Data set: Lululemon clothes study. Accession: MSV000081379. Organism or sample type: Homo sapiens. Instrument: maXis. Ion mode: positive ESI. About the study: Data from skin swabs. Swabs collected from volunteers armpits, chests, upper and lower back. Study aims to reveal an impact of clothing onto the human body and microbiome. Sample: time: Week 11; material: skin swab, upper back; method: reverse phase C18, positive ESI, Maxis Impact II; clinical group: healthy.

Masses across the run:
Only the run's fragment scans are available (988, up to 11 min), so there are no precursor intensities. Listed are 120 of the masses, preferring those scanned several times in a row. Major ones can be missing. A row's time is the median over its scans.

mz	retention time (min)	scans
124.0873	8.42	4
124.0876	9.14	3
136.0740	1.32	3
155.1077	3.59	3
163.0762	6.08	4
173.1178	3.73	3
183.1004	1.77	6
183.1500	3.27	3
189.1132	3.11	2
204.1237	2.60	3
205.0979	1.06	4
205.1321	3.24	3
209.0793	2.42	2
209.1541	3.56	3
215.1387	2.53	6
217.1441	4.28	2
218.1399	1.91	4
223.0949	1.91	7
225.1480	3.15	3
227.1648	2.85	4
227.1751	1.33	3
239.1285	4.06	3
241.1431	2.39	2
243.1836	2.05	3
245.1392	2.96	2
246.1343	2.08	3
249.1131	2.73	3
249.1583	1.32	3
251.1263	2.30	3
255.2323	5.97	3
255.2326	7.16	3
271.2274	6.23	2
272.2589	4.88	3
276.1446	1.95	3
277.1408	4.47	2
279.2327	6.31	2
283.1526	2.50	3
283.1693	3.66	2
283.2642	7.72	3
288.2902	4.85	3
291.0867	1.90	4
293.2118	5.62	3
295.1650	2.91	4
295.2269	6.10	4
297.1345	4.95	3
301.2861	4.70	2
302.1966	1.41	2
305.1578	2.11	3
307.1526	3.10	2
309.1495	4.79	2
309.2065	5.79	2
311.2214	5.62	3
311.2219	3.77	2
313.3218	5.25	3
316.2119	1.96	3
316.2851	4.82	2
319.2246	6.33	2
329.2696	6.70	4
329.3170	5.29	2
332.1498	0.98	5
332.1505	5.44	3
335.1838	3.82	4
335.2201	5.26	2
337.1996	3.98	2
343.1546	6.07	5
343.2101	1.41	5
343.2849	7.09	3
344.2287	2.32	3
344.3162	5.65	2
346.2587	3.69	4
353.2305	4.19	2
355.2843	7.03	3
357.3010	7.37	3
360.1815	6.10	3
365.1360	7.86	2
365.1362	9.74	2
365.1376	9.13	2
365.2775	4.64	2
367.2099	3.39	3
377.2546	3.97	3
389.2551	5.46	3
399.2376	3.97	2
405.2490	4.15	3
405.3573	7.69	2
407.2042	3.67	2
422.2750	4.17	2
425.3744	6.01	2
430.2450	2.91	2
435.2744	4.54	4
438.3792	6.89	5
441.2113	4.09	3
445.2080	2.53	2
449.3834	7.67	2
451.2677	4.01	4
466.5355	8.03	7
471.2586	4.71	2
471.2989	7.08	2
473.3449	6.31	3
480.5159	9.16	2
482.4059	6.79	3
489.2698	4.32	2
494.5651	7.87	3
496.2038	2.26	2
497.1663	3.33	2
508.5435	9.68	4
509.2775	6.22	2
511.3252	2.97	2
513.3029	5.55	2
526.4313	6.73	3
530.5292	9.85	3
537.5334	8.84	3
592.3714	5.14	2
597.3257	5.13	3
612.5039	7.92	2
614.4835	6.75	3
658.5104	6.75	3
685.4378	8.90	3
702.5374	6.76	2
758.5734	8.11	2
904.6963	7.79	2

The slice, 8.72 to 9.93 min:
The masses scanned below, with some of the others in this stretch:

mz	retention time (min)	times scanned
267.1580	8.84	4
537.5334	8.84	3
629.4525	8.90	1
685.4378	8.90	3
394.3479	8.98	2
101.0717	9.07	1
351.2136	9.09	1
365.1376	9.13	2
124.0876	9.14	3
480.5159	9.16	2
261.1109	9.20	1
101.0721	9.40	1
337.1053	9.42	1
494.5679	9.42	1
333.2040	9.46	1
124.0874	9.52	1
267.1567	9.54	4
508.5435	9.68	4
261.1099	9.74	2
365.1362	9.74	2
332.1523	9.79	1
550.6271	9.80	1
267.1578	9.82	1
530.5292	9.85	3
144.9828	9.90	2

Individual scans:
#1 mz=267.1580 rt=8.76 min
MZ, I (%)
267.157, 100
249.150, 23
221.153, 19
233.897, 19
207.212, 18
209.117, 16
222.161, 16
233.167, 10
C15H23O4+; most likely C15H22O4 as [M+H]+. No structure assigned. Confidence 0.78.
Annotated peaks:
209.117 C12H17O3+ loss of C3H6O
221.153 C14H21O2+ loss of CH2O2
249.150 C15H21O3+ loss of H2O
267.157 C15H23O4+ precursor

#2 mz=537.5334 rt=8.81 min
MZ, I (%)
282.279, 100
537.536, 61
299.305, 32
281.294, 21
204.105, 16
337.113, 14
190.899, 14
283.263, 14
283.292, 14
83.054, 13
Composition C34H69N2O2+; not identified further. A better scan would help confirm this.

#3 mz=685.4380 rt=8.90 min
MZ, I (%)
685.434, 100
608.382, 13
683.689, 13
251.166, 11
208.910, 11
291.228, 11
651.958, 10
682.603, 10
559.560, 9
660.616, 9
Best ion formula, uncertain: C42H63NaO4P+. This ion alone may not settle the call.

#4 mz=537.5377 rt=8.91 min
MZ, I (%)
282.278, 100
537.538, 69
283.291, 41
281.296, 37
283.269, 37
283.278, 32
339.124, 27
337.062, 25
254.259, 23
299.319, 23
Best ion formula, uncertain: C34H69N2O2+. A better scan would help confirm this.

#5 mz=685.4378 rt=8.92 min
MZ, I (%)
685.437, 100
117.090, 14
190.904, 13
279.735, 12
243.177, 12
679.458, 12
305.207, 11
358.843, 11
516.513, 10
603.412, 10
Best ion formula, uncertain: C42H63NaO4P+. This ion alone may not settle the call.

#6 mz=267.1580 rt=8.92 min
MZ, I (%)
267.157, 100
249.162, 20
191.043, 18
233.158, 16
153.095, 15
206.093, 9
Best ion formula, uncertain: C15H23O4+. A better scan would help confirm this.

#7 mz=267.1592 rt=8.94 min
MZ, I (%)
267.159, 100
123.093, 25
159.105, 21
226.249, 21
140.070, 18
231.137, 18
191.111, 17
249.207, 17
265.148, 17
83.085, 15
Best ion formula, uncertain: C15H23O4+. A better scan would help confirm this.

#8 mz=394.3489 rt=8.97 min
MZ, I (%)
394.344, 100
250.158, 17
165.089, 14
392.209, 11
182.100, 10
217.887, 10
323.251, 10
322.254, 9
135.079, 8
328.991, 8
Best ion formula, uncertain: C28H44N+. A better scan would help confirm this.

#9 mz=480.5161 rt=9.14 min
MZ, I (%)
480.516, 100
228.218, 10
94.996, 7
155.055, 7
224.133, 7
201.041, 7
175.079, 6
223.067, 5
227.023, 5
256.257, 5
Best ion formula, uncertain: C32H66NO+. A better scan would help confirm this.

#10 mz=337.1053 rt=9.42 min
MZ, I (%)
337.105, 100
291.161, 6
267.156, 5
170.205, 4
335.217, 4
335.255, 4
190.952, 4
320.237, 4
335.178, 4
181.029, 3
Best ion formula, uncertain: C18H18NaO5+. This ion alone may not settle the call.

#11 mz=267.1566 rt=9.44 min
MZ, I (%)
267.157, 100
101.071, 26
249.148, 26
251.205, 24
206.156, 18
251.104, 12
Best ion formula, uncertain: C15H23O4+. A better scan would help confirm this.

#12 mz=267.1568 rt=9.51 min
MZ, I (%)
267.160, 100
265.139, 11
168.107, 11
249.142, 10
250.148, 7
Best ion formula, uncertain: C13H24NaO4+. A better scan would help confirm this.

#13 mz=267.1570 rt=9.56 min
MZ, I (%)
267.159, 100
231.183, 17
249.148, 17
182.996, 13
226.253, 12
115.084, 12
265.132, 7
Best ion formula, uncertain: C15H23O4+. A better scan would help confirm this.

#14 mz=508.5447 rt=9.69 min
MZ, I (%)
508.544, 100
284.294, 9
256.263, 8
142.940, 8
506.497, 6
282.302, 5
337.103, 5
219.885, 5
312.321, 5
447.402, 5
Best ion formula, uncertain: C34H70NO+.

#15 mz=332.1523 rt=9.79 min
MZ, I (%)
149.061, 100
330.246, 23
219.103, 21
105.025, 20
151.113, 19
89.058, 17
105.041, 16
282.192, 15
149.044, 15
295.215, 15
Ranked ion formulas (unconfirmed): C15H26NO5S+ 0.15. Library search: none.

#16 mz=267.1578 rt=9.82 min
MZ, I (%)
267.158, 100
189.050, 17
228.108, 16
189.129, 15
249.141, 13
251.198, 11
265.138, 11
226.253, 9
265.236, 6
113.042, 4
Best ion formula, uncertain: C13H24NaO4+. A better scan would help confirm this.

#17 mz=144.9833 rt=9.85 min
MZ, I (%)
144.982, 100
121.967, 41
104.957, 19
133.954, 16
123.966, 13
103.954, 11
Best ion formula, uncertain: C5H2N2NaS+.

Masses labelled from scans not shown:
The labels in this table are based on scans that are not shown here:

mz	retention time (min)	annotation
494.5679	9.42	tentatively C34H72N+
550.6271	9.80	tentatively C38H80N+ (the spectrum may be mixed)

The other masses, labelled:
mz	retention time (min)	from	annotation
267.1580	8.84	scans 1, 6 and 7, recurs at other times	probably C15H22O4 [M+H]+ (perhaps background, or a peak's tail)
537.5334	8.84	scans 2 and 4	probably C34H69N2O2+
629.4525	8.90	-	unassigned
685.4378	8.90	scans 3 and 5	tentatively C42H63NaO4P+
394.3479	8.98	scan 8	tentatively C28H44N+
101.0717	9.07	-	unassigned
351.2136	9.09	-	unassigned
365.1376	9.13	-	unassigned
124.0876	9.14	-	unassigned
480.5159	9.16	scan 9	tentatively C32H66NO+
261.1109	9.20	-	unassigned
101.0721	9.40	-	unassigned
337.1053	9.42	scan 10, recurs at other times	tentatively C18H18NaO5+ (perhaps background, or a peak's tail)
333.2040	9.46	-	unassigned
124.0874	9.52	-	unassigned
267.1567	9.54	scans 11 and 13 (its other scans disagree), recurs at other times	tentatively C15H23O4+ (perhaps background, or a peak's tail)
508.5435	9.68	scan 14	tentatively C34H70NO+
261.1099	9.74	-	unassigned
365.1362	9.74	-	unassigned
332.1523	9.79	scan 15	unassigned
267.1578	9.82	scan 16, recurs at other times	tentatively C13H24NaO4+ (perhaps background, or a peak's tail)
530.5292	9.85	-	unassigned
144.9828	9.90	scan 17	tentatively C5H2N2NaS+